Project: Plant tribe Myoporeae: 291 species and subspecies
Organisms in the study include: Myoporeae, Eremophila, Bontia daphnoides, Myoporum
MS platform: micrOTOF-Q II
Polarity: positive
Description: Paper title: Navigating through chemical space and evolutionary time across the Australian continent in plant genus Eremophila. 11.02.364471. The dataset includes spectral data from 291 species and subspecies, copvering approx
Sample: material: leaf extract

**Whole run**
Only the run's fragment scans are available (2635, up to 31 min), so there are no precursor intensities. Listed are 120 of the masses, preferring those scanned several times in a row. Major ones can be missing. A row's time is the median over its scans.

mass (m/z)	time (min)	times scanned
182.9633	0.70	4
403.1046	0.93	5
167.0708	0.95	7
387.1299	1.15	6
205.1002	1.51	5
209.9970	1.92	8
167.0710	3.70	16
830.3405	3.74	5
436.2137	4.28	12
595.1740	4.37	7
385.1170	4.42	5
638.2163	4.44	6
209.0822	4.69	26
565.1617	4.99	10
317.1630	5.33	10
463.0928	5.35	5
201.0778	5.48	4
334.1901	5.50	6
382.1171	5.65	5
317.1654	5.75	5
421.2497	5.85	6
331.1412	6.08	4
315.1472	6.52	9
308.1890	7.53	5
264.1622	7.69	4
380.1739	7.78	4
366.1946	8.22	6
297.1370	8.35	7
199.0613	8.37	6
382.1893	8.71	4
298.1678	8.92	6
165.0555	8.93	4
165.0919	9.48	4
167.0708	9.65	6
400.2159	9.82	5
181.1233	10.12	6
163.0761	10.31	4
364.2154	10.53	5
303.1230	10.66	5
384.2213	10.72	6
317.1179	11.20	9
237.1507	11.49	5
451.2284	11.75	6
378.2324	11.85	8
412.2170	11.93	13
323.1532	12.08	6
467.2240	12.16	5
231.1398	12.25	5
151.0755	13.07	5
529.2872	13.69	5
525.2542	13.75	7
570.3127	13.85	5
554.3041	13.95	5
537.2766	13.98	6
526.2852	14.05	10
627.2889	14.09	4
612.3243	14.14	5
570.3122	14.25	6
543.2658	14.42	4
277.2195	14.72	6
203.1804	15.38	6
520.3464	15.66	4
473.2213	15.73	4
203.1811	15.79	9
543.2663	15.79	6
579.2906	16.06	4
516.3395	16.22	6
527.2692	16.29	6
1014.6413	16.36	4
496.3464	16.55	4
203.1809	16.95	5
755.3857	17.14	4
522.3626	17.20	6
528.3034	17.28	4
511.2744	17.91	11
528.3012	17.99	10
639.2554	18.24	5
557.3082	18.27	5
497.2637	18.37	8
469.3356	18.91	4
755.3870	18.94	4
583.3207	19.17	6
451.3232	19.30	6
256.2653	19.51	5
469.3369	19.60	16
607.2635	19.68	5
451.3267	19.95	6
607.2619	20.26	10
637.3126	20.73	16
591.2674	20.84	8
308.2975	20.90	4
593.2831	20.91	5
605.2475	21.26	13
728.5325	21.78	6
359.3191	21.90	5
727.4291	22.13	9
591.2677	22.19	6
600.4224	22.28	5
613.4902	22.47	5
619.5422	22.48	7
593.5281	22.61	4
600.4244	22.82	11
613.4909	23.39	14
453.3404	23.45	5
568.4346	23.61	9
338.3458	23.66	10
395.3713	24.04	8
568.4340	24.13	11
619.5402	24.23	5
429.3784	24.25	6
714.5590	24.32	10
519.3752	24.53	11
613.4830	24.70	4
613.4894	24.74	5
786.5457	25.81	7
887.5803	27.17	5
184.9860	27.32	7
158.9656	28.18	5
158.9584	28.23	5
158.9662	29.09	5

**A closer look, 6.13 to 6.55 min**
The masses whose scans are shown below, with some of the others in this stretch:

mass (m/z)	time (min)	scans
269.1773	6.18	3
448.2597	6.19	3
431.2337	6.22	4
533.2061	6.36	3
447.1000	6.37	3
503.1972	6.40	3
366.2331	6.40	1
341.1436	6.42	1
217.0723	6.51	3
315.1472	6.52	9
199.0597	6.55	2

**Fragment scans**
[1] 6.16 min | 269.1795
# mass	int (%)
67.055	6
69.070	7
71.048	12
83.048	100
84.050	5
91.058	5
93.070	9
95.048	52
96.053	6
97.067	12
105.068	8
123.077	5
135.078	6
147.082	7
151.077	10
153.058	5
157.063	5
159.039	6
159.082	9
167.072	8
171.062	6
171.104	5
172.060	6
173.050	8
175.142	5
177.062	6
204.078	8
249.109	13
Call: Fragments with one fitting formula: 93.070 C7H9+, 69.070 C5H9+, 67.055 C5H7+.

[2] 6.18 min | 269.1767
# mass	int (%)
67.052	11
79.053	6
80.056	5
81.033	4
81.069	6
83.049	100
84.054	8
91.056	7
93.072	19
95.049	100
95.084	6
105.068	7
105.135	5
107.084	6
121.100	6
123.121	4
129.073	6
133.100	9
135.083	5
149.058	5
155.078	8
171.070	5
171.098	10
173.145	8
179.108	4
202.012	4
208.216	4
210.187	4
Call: Ion formula probably C15H25O4+.
Peak formulas, by exact mass:
- m/z 79.053 C6H7+ loss of C9H18O4
- m/z 81.033 C5H5O+ loss of C10H20O3
- m/z 81.069 C6H9+ loss of C9H16O4
- m/z 83.049 C5H7O+ loss of C10H18O3
- m/z 95.049 C6H7O+ loss of C9H18O3
- m/z 95.084 C7H11+ loss of C8H14O4
- m/z 107.084 C8H11+ loss of C7H14O4
- m/z 121.100 C9H13+ loss of C6H12O4
- m/z 133.100 C10H13+ loss of C5H12O4
- m/z 179.108 C11H15O2+ loss of C4H10O2

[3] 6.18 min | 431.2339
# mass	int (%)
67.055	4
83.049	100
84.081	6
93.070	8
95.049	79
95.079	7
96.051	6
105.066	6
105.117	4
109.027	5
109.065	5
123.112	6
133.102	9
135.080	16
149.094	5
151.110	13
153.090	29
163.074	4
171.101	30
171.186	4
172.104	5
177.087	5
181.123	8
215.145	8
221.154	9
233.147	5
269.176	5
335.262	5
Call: Tentative formulas, best first: C27H31N2O3+, score 0.23. Fragments with one fitting formula: 93.070 C7H9+, 84.081 C5H10N+.

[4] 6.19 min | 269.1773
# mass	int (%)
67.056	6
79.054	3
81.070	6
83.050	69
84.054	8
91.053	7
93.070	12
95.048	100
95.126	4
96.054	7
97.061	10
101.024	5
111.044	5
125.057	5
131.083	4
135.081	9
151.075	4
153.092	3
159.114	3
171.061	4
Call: Ion C15H25O4+, likely [M+H]+ of C15H24O4; structure open.
Peak formulas, by exact mass:
- m/z 67.056 C5H7+
- m/z 81.070 C6H9+ loss of C9H16O4
- m/z 83.050 C5H7O+ loss of C10H18O3
- m/z 91.053 C7H7+ loss of C8H18O4
- m/z 93.070 C7H9+ loss of C8H16O4
- m/z 95.048 C6H7O+ loss of C9H18O3
- m/z 101.024 C4H5O3+ loss of C11H20O
- m/z 111.044 C6H7O2+ loss of C9H18O2
- m/z 135.081 C9H11O+ loss of C6H14O3
- m/z 151.075 C9H11O2+ loss of C6H14O2

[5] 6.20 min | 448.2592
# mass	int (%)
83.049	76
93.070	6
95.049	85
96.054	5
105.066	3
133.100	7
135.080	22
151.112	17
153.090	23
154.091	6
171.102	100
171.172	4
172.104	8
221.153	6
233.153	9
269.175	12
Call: Fragments with one fitting formula: 151.112 C10H15O+, 93.070 C7H9+.

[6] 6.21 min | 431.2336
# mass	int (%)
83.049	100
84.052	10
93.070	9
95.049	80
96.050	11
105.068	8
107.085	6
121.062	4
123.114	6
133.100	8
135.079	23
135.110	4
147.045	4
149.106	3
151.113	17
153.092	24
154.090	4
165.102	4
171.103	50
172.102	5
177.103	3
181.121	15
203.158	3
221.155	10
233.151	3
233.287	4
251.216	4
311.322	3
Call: Fragments with one fitting formula: 151.113 C10H15O+, 107.085 C8H11+, 93.070 C7H9+.

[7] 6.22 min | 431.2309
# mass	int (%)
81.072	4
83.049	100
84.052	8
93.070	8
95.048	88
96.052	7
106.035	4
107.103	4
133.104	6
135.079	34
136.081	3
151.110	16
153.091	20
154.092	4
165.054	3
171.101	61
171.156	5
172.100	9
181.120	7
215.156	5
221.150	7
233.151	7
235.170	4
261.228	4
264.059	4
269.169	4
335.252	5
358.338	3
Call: Fragments with one fitting formula: 93.070 C7H9+.

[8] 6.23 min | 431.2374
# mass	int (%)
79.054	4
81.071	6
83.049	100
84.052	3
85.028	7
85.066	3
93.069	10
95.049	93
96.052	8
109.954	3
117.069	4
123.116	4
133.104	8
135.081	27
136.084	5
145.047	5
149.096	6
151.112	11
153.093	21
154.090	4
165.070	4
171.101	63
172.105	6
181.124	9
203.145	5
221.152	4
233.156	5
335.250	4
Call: Fragments with one fitting formula: 85.028 C4H5O2+, 81.071 C6H9+.

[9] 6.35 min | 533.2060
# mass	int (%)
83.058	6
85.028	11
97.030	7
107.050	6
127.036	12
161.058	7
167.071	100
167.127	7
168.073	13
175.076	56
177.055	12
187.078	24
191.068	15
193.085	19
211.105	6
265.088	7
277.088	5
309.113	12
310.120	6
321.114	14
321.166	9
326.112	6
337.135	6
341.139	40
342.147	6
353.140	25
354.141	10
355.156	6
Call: Tentatively COc1cc(C2Oc3c(OC)cc(C=CCO)cc3C2COC2OC(CO)C(O)C(O)C2O)cc(OC)c1O or a related isomer (C27H34O12, [M+H-H2O]+). Likely class: 2-arylbenzofuran flavonoids.
Peak formulas, by exact mass:
- m/z 85.028 C4H5O2+
- m/z 107.050 C7H7O+
- m/z 161.058 C10H9O2+
- m/z 167.071 C9H11O3+
- m/z 175.076 C11H11O2+
- m/z 177.055 C10H9O3+
- m/z 193.085 C11H13O3+
- m/z 265.088 C17H13O3+
- m/z 277.088 C18H13O3+
- m/z 309.113 C19H17O4+
- m/z 321.114 C20H17O4+
- m/z 341.139 C20H21O5+ loss of C7H12O6
- m/z 353.140 C21H21O5+ loss of C6H12O6

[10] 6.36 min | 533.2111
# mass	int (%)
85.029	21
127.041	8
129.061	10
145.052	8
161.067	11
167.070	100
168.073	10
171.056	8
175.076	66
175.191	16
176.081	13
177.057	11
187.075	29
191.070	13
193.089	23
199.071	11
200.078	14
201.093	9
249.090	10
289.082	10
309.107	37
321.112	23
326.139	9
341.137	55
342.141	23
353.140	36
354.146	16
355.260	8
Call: Tentative formulas, best first: C21H33N4O12+, score 0.09. Fragments with one fitting formula: 85.029 C4H5O2+.

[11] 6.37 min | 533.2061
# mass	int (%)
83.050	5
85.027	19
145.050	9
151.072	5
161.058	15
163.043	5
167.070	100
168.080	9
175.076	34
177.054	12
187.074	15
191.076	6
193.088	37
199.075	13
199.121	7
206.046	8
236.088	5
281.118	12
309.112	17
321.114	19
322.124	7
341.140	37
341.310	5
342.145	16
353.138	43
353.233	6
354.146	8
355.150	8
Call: Tentatively COc1cc(C2Oc3c(OC)cc(C=CCO)cc3C2COC2OC(CO)C(O)C(O)C2O)cc(OC)c1O or a related isomer (C27H34O12, [M+H-H2O]+). Likely class: 2-arylbenzofuran flavonoids.
Peak formulas, by exact mass:
- m/z 83.050 C5H7O+
- m/z 85.027 C4H5O2+
- m/z 145.050 C6H9O4+
- m/z 161.058 C10H9O2+
- m/z 167.070 C9H11O3+
- m/z 175.076 C11H11O2+
- m/z 177.054 C10H9O3+
- m/z 187.074 C12H11O2+
- m/z 199.075 C13H11O2+
- m/z 281.118 C18H17O3+
- m/z 309.112 C19H17O4+
- m/z 321.114 C20H17O4+
- m/z 353.138 C21H21O5+ loss of C6H12O6
- m/z 355.150 C21H23O5+ loss of C6H10O6

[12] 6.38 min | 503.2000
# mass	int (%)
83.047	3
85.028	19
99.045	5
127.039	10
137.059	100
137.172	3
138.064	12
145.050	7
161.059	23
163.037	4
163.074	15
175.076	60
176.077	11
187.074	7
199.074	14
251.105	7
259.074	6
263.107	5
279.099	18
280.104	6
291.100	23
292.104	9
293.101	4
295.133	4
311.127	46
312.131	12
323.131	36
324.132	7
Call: Ion formula C26H31O10+; adduct and structure open.
Peak formulas, by exact mass:
- m/z 85.028 C4H5O2+
- m/z 99.045 C5H7O2+
- m/z 127.039 C6H7O3+
- m/z 137.059 C8H9O2+
- m/z 145.050 C6H9O4+
- m/z 161.059 C10H9O2+
- m/z 163.074 C10H11O2+
- m/z 175.076 C11H11O2+
- m/z 187.074 C12H11O2+
- m/z 199.074 C13H11O2+
- m/z 251.105 C17H15O2+
- m/z 259.074 C18H11O2+
- m/z 263.107 C18H15O2+
- m/z 279.099 C18H15O3+
- m/z 291.100 C19H15O3+
- m/z 311.127 C19H19O4+ loss of C7H12O6
- m/z 323.131 C13H23O9+ loss of C13H8O

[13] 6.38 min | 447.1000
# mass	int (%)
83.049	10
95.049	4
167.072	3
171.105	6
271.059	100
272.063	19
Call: Tentative formulas, best first: C19H19N4O7S+, score 0.12.

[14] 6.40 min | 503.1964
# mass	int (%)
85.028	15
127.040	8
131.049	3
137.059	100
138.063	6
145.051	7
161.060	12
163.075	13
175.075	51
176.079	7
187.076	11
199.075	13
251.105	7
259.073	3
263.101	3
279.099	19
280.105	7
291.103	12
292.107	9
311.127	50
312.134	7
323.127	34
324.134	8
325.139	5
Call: Ion formula C26H31O10+; adduct and structure open.
Peak formulas, by exact mass:
- m/z 85.028 C4H5O2+
- m/z 127.040 C6H7O3+
- m/z 137.059 C8H9O2+
- m/z 161.060 C10H9O2+
- m/z 163.075 C10H11O2+
- m/z 175.075 C11H11O2+
- m/z 187.076 C12H11O2+
- m/z 199.075 C13H11O2+
- m/z 251.105 C17H15O2+
- m/z 279.099 C18H15O3+
- m/z 291.103 C19H15O3+
- m/z 311.127 C19H19O4+ loss of C7H12O6
- m/z 323.127 C20H19O4+ loss of C6H12O6

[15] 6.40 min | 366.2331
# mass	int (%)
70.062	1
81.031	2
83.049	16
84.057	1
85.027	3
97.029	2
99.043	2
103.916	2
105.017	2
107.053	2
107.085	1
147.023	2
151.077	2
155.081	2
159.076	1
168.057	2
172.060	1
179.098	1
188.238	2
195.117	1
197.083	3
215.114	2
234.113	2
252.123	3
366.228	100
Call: Fragments with one fitting formula: 105.017 C3H5O4+, 97.029 C5H5O2+.

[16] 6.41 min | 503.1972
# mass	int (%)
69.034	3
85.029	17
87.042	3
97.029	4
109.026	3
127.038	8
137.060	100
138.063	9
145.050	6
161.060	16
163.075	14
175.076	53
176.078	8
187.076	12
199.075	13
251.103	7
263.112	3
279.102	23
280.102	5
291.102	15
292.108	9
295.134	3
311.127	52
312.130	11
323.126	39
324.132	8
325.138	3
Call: Ion formula C26H31O10+; adduct and structure open.
Peak formulas, by exact mass:
- m/z 85.029 C4H5O2+
- m/z 97.029 C5H5O2+
- m/z 127.038 C6H7O3+
- m/z 137.060 C8H9O2+
- m/z 145.050 C6H9O4+
- m/z 161.060 C10H9O2+
- m/z 163.075 C10H11O2+
- m/z 175.076 C11H11O2+
- m/z 187.076 C12H11O2+
- m/z 199.075 C13H11O2+
- m/z 279.102 C18H15O3+
- m/z 291.102 C19H15O3+
- m/z 311.127 C19H19O4+ loss of C7H12O6
- m/z 323.126 C20H19O4+ loss of C6H12O6

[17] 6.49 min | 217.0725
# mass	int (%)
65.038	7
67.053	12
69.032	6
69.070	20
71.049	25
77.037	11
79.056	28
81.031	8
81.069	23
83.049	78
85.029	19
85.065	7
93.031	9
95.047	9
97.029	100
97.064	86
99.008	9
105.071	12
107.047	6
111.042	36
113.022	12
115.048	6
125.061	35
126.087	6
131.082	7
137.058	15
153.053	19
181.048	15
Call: Ion formula C9H13O6+; adduct and structure open.
Peak formulas, by exact mass:
- m/z 65.038 C5H5+ loss of C4H8O6
- m/z 67.053 C5H7+ loss of C4H6O6
- m/z 69.070 C5H9+ loss of C4H4O6
- m/z 71.049 C4H7O+ loss of C5H6O5
- m/z 81.069 C6H9+ loss of C3H4O6
- m/z 83.049 C5H7O+ loss of C4H6O5
- m/z 85.029 C4H5O2+ loss of C5H8O4
- m/z 85.065 C5H9O+ loss of C4H4O5
- m/z 97.029 C5H5O2+ loss of C4H8O4
- m/z 97.064 C6H9O+ loss of C3H4O5
- m/z 99.008 C4H3O3+ loss of C5H10O3
- m/z 105.071 C8H9+ loss of CH4O6
- m/z 113.022 C5H5O3+ loss of C4H8O3
- m/z 125.061 C7H9O2+ loss of C2H4O4
- m/z 137.058 C8H9O2+ loss of CH4O4
- m/z 153.053 C8H9O3+ loss of CH2O2 + H2O
- m/z 181.048 C9H9O4+ loss of 2 H2O

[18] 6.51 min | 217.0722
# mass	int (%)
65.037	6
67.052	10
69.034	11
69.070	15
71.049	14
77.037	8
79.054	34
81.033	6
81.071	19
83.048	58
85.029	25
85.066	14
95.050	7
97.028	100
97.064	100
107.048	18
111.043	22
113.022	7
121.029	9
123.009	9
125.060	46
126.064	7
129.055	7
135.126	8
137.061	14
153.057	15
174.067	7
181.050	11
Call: Ion formula C9H13O6+; adduct and structure open.
Peak formulas, by exact mass:
- m/z 65.037 C5H5+ loss of C4H8O6
- m/z 69.034 C4H5O+ loss of C5H8O5
- m/z 69.070 C5H9+ loss of C4H4O6
- m/z 71.049 C4H7O+ loss of C5H6O5
- m/z 77.037 C6H5+ loss of C3H8O6
- m/z 79.054 C6H7+ loss of C3H6O6
- m/z 81.033 C5H5O+ loss of C4H8O5
- m/z 81.071 C6H9+ loss of C3H4O6
- m/z 83.048 C5H7O+ loss of C4H6O5
- m/z 85.029 C4H5O2+ loss of C5H8O4
- m/z 85.066 C5H9O+ loss of C4H4O5
- m/z 95.050 C6H7O+ loss of C3H6O5
- m/z 97.028 C5H5O2+ loss of C4H8O4
- m/z 97.064 C6H9O+ loss of C3H4O5
- m/z 107.048 C7H7O+ loss of C2H6O5
- m/z 111.043 C6H7O2+ loss of C3H6O4
- m/z 113.022 C5H5O3+ loss of C4H8O3
- m/z 121.029 C7H5O2+
- m/z 125.060 C7H9O2+ loss of C2H4O4
- m/z 129.055 C6H9O3+ loss of C3H4O3
- m/z 181.050 C9H9O4+ loss of 2 H2O

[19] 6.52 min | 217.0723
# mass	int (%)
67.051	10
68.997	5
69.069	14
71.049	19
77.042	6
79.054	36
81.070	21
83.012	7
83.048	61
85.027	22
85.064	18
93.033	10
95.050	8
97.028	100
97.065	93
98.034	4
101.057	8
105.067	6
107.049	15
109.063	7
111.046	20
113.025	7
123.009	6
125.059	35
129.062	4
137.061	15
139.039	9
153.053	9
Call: Ion formula C9H13O6+; adduct and structure open.
Peak formulas, by exact mass:
- m/z 68.997 C3HO2+ loss of C6H12O4
- m/z 69.069 C5H9+ loss of C4H4O6
- m/z 71.049 C4H7O+ loss of C5H6O5
- m/z 79.054 C6H7+ loss of C3H6O6
- m/z 81.070 C6H9+ loss of C3H4O6
- m/z 83.012 C4H3O2+ loss of C5H10O4
- m/z 83.048 C5H7O+ loss of C4H6O5
- m/z 85.027 C4H5O2+ loss of C5H8O4
- m/z 85.064 C5H9O+ loss of C4H4O5
- m/z 93.033 C6H5O+ loss of C3H8O5
- m/z 95.050 C6H7O+ loss of C3H6O5
- m/z 97.028 C5H5O2+ loss of C4H8O4
- m/z 97.065 C6H9O+ loss of C3H4O5
- m/z 107.049 C7H7O+ loss of C2H6O5
- m/z 109.063 C7H9O+ loss of C2H4O5
- m/z 125.059 C7H9O2+ loss of C2H4O4
- m/z 139.039 C7H7O3+ loss of C2H6O3
- m/z 153.053 C8H9O3+ loss of CH2O2 + H2O

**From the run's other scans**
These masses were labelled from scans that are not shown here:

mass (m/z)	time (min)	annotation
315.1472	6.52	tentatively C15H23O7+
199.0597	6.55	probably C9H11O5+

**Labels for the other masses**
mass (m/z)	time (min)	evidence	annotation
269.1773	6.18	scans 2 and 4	probably C15H24O4 [M+H]+
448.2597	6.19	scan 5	unknown
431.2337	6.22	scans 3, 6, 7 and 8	unknown
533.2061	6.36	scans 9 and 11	tentatively COc1cc(C2Oc3c(OC)cc(C=CCO)cc3C2COC2OC(CO)C(O)C(O)C2O)cc(OC)c1O or an isomer, C27H34O12 [M+H-H2O]+
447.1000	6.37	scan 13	unknown
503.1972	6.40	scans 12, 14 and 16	C26H31O10+
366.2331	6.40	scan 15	unknown
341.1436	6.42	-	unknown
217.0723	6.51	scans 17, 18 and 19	C9H13O6+